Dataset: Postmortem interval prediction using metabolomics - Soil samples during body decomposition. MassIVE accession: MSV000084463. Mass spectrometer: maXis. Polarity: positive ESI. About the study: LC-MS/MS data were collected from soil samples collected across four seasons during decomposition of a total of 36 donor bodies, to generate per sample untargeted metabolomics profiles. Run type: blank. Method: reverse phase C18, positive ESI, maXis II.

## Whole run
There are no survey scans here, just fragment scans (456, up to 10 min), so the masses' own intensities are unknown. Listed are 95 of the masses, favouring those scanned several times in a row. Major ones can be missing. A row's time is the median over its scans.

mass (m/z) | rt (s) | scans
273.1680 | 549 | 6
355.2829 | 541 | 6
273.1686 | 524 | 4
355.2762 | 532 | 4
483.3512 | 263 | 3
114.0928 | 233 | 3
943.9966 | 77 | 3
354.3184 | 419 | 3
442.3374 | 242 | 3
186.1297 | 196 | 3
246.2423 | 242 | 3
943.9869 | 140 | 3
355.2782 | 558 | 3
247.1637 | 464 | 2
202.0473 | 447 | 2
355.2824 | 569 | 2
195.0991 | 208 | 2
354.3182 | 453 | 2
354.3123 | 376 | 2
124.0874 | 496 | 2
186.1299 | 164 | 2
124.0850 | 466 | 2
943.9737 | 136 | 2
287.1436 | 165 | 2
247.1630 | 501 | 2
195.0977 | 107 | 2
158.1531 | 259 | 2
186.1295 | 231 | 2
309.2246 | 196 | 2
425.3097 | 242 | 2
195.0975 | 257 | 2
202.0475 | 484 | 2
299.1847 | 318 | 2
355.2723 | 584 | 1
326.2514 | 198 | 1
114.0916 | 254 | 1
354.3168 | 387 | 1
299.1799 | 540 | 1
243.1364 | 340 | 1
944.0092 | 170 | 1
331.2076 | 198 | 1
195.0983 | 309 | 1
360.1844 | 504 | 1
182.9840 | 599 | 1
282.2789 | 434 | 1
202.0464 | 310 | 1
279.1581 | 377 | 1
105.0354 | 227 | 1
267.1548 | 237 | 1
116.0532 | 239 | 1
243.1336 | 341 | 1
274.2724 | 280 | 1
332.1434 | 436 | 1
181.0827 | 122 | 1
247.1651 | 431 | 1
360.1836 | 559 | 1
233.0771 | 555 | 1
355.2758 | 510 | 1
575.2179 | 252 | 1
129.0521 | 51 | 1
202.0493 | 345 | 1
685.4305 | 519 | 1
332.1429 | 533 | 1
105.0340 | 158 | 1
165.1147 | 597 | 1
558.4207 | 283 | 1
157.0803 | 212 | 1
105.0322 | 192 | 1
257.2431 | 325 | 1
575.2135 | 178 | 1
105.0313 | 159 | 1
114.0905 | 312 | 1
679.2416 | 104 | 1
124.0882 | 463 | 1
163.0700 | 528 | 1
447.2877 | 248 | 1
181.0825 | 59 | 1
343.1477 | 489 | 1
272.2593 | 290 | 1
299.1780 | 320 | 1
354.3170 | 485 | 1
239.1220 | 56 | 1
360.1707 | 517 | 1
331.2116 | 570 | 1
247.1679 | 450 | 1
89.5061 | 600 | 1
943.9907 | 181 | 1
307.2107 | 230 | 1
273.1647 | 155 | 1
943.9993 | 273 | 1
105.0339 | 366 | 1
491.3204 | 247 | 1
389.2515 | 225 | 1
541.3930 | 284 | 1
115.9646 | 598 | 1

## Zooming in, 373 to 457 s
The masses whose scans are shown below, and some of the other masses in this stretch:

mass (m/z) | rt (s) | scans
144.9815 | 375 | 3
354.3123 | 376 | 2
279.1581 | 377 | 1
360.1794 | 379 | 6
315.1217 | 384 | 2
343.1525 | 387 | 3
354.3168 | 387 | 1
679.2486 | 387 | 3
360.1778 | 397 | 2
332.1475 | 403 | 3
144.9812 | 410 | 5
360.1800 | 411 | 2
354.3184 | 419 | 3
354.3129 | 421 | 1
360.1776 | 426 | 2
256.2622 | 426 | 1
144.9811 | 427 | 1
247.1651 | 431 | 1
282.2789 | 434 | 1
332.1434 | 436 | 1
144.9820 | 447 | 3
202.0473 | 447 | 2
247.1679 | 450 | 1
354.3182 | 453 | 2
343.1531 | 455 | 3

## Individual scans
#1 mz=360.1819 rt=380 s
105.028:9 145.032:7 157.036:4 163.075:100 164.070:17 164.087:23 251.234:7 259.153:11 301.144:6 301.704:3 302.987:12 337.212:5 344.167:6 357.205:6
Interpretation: Ion formula C20H26NO5+; adduct and structure open. A better scan would help confirm this.
Assigned peaks:
- 163.075 C10H11O2+
- 164.070 C9H10NO2+
- 301.144 C18H21O4+ loss of C2H5NO

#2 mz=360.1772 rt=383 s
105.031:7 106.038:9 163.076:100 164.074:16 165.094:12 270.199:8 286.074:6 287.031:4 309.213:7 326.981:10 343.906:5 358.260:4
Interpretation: [M+NH4]+ of C20H22O5; probably Di(propylene glycol) dibenzoate, CC(COCC(C)OC(=O)c1ccccc1)OC(=O)c1ccccc1 or a near isomer. Class: Benzene and substituted derivatives. A better scan would help confirm this.
Assigned peaks:
- 163.076 C10H11O2+
Possible structures for C20H22O5 [M+NH4]+ (probability):
- Di(propylene glycol) dibenzoate, CC(COCC(C)OC(=O)c1ccccc1)OC(=O)c1ccccc1 46%
- 2-(2-benzoyloxypropoxy)propyl benzoate, CC(COC(=O)c1ccccc1)OCC(C)OC(=O)c1ccccc1 19%
- 2-(1-benzoyloxypropan-2-yloxy)propyl benzoate, CC(COC(=O)c1ccccc1)OC(C)COC(=O)c1ccccc1 9%
- 3-(3-benzoyloxypropoxy)propyl benzoate, O=C(OCCCOCCCOC(=O)c1ccccc1)c1ccccc1 8%
- not listed 18%

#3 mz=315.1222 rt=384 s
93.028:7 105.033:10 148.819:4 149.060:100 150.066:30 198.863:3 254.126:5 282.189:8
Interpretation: Likely Diethylene glycol dibenzoate, O=C(OCCOCCOC(=O)c1ccccc1)c1ccccc1 (C18H18O5, [M+H]+). A better scan would help confirm this.
Assigned peaks:
- 105.033 C7H5O+ benzoyl
- 149.060 C9H9O2+ (piece *CCOC(=O)c1ccccc1)
Possible structures for C18H18O5 [M+H]+ (probability):
- Diethylene glycol dibenzoate, O=C(OCCOCCOC(=O)c1ccccc1)c1ccccc1 85%
- not listed 15%

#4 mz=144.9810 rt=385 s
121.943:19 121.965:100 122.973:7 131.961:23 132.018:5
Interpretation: Tentative composition C5H2N2NaS+. A better scan would help confirm this. Some main peaks are unassigned, so the spectrum may be mixed.

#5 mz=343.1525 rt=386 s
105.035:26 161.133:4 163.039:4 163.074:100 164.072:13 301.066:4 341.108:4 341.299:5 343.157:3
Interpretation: Tentatively Di(propylene glycol) dibenzoate, CC(COCC(C)OC(=O)c1ccccc1)OC(=O)c1ccccc1 (C20H22O5, [M+H]+). Class: Benzene and substituted derivatives. A better scan would help confirm this.
Assigned peaks:
- 105.035 C7H5O+
- 161.133 C12H17+
- 163.074 C10H11O2+
- 343.157 C20H23O5+ (precursor)
Possible structures for C20H22O5 [M+H]+ (probability):
- Di(propylene glycol) dibenzoate, CC(COCC(C)OC(=O)c1ccccc1)OC(=O)c1ccccc1 57%
- 2-(2-benzoyloxypropoxy)propyl benzoate, CC(COC(=O)c1ccccc1)OCC(C)OC(=O)c1ccccc1 10%
- 3-(3-benzoyloxypropoxy)propyl benzoate, O=C(OCCCOCCCOC(=O)c1ccccc1)c1ccccc1 9%
- 2-(1-benzoyloxypropan-2-yloxy)propyl benzoate, CC(COC(=O)c1ccccc1)OC(C)COC(=O)c1ccccc1 8%
- not listed 16%

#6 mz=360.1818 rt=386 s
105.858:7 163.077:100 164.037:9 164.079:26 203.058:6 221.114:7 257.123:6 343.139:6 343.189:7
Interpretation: Tentatively Di(propylene glycol) dibenzoate, CC(COCC(C)OC(=O)c1ccccc1)OC(=O)c1ccccc1 (C20H22O5, [M+NH4]+). Class: Benzene and substituted derivatives. A better scan would help confirm this.
Assigned peaks:
- 163.077 C10H11O2+
Possible structures for C20H22O5 [M+NH4]+ (probability):
- Di(propylene glycol) dibenzoate, CC(COCC(C)OC(=O)c1ccccc1)OC(=O)c1ccccc1 56%
- 2-(2-benzoyloxypropoxy)propyl benzoate, CC(COC(=O)c1ccccc1)OCC(C)OC(=O)c1ccccc1 10%
- 2-(1-benzoyloxypropan-2-yloxy)propyl benzoate, CC(COC(=O)c1ccccc1)OC(C)COC(=O)c1ccccc1 5%
- 3-(3-benzoyloxypropoxy)propyl benzoate, O=C(OCCCOCCCOC(=O)c1ccccc1)c1ccccc1 4%
- not listed 25%

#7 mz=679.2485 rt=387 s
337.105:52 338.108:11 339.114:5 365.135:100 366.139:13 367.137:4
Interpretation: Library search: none. Ranked ion formulas (unconfirmed): C40H39O10+ 0.12.

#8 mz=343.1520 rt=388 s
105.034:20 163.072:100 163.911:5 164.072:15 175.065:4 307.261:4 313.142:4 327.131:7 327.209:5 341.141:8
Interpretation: Ion formula C20H23O5+; adduct and structure open. A better scan would help confirm this. Some main peaks are unassigned, so the spectrum may be mixed.

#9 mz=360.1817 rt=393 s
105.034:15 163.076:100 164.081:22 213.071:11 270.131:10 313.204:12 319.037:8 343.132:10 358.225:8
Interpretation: Tentatively Di(propylene glycol) dibenzoate, CC(COCC(C)OC(=O)c1ccccc1)OC(=O)c1ccccc1 (C20H22O5, [M+NH4]+). Class: Benzene and substituted derivatives.
Assigned peaks:
- 105.034 C7H5O+
- 163.076 C10H11O2+
- 213.071 C17H9+
- 270.131 C13H20NO5+ loss of C7H6
Possible structures for C20H22O5 [M+NH4]+ (probability):
- Di(propylene glycol) dibenzoate, CC(COCC(C)OC(=O)c1ccccc1)OC(=O)c1ccccc1 60%
- 2-(2-benzoyloxypropoxy)propyl benzoate, CC(COC(=O)c1ccccc1)OCC(C)OC(=O)c1ccccc1 14%
- 2-(1-benzoyloxypropan-2-yloxy)propyl benzoate, CC(COC(=O)c1ccccc1)OC(C)COC(=O)c1ccccc1 6%
- 3-(3-benzoyloxypropoxy)propyl benzoate, O=C(OCCCOCCCOC(=O)c1ccccc1)c1ccccc1 4%
- not listed 16%

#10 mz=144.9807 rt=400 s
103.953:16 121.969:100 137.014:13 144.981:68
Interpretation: Tentative composition C2H7ClO3P+. A better scan would help confirm this. Some main peaks are unassigned, so the spectrum may be mixed.

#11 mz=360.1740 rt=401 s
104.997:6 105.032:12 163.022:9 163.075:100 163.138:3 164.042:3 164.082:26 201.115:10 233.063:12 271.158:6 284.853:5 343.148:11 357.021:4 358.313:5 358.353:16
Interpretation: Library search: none. Ranked ion formulas (unconfirmed): C19H26N3O2S+ 0.40. Losses from the precursor: NH3 to 343.148.

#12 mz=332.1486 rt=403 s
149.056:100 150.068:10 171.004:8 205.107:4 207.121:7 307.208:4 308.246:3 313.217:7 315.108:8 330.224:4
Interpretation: Tentative composition C18H22NO5+. A better scan would help confirm this. Some main peaks are unassigned, so the spectrum may be mixed.

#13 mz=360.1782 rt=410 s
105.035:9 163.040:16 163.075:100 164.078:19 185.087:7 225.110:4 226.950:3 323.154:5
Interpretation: Tentatively Di(propylene glycol) dibenzoate, CC(COCC(C)OC(=O)c1ccccc1)OC(=O)c1ccccc1 (C20H22O5, [M+NH4]+). Class: Benzene and substituted derivatives.
Assigned peaks:
- 105.035 C7H5O+
- 163.040 C9H7O3+
- 163.075 C10H11O2+
Possible structures for C20H22O5 [M+NH4]+ (probability):
- Di(propylene glycol) dibenzoate, CC(COCC(C)OC(=O)c1ccccc1)OC(=O)c1ccccc1 61%
- 2-(2-benzoyloxypropoxy)propyl benzoate, CC(COC(=O)c1ccccc1)OCC(C)OC(=O)c1ccccc1 14%
- 2-(1-benzoyloxypropan-2-yloxy)propyl benzoate, CC(COC(=O)c1ccccc1)OC(C)COC(=O)c1ccccc1 6%
- 3-(3-benzoyloxypropoxy)propyl benzoate, O=C(OCCCOCCCOC(=O)c1ccccc1)c1ccccc1 4%
- not listed 15%

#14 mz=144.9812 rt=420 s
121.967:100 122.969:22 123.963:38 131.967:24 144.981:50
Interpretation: Reads as inorganic or metal-containing ion.

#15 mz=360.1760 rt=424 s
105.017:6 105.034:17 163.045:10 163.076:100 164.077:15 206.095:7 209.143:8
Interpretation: Tentatively Di(propylene glycol) dibenzoate, CC(COCC(C)OC(=O)c1ccccc1)OC(=O)c1ccccc1 (C20H22O5, [M+NH4]+). Class: Benzene and substituted derivatives.
Assigned peaks:
- 105.017 C3H5O4+
- 105.034 C7H5O+
- 163.076 C10H11O2+
Possible structures for C20H22O5 [M+NH4]+ (probability):
- Di(propylene glycol) dibenzoate, CC(COCC(C)OC(=O)c1ccccc1)OC(=O)c1ccccc1 61%
- 2-(2-benzoyloxypropoxy)propyl benzoate, CC(COC(=O)c1ccccc1)OCC(C)OC(=O)c1ccccc1 14%
- 2-(1-benzoyloxypropan-2-yloxy)propyl benzoate, CC(COC(=O)c1ccccc1)OC(C)COC(=O)c1ccccc1 6%
- 3-(3-benzoyloxypropoxy)propyl benzoate, O=C(OCCCOCCCOC(=O)c1ccccc1)c1ccccc1 4%
- not listed 15%

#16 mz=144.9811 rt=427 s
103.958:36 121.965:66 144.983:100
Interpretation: Tentative composition C5H2N2NaS+. A better scan would help confirm this.

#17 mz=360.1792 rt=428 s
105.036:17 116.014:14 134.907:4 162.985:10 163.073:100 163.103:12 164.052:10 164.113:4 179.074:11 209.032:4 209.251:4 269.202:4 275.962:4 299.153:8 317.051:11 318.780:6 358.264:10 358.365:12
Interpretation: Tentative composition C20H26NO5+. A better scan would help confirm this. Some main peaks are unassigned, so the spectrum may be mixed.

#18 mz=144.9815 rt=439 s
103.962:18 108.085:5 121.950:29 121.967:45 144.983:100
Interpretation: Tentative composition C2H7ClO3P+.

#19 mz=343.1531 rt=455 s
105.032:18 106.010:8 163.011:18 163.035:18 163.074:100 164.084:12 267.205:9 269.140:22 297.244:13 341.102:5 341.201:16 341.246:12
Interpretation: Likely Di(propylene glycol) dibenzoate, CC(COCC(C)OC(=O)c1ccccc1)OC(=O)c1ccccc1 (C20H22O5, [M+H]+).
Assigned peaks:
- 105.032 C7H5O+ benzoyl
- 163.074 C10H11O2+ (piece *CC(C)OC(=O)c1ccccc1)
Possible structures for C20H22O5 [M+H]+ (probability):
- Di(propylene glycol) dibenzoate, CC(COCC(C)OC(=O)c1ccccc1)OC(=O)c1ccccc1 81%
- 3-(3-benzoyloxypropoxy)propyl benzoate, O=C(OCCCOCCCOC(=O)c1ccccc1)c1ccccc1 6%
- 2-(2-benzoyloxypropoxy)propyl benzoate, CC(COC(=O)c1ccccc1)OCC(C)OC(=O)c1ccccc1 6%
- not listed 7%

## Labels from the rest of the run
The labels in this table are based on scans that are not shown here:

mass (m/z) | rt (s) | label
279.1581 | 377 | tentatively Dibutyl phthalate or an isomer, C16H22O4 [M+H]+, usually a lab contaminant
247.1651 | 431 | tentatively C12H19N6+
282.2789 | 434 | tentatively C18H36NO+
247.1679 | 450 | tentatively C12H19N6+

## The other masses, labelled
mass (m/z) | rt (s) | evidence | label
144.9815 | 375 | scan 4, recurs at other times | tentatively C5H2N2NaS+ (the spectrum may be mixed) (perhaps background, or a peak's tail)
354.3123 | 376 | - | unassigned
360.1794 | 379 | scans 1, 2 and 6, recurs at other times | likely Di(propylene glycol) dibenzoate or an isomer, C20H22O5 [M+NH4]+, usually a lab contaminant (perhaps background, or a peak's tail)
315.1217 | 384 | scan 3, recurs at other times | likely Diethylene glycol dibenzoate, C18H18O5 [M+H]+, usually a lab contaminant (perhaps background, or a peak's tail)
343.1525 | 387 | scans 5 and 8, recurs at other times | tentatively Di(propylene glycol) dibenzoate, C20H22O5 [M+H]+, usually a lab contaminant (perhaps background, or a peak's tail)
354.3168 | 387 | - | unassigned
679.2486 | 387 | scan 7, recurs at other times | unassigned (perhaps background, or a peak's tail)
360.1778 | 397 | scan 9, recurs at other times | tentatively Di(propylene glycol) dibenzoate, C20H22O5 [M+NH4]+, usually a lab contaminant (perhaps background, or a peak's tail)
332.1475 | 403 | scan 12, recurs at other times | tentatively C18H22NO5+ (the spectrum may be mixed) (perhaps background, or a peak's tail)
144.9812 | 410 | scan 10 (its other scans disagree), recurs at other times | tentatively C2H7ClO3P+ (the spectrum may be mixed) (perhaps background, or a peak's tail)
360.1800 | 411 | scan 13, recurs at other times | tentatively Di(propylene glycol) dibenzoate, C20H22O5 [M+NH4]+, usually a lab contaminant (perhaps background, or a peak's tail)
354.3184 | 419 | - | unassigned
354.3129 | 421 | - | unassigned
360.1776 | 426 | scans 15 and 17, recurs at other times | tentatively Di(propylene glycol) dibenzoate, C20H22O5 [M+NH4]+, usually a lab contaminant (perhaps background, or a peak's tail)
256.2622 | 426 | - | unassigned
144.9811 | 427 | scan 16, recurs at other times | tentatively C5H2N2NaS+ (perhaps background, or a peak's tail)
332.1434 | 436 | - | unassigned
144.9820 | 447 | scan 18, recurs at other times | tentatively C2H7ClO3P+ (perhaps background, or a peak's tail)
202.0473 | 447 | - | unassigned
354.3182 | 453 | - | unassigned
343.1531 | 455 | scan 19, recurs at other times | likely Di(propylene glycol) dibenzoate, C20H22O5 [M+H]+, usually a lab contaminant (perhaps background, or a peak's tail)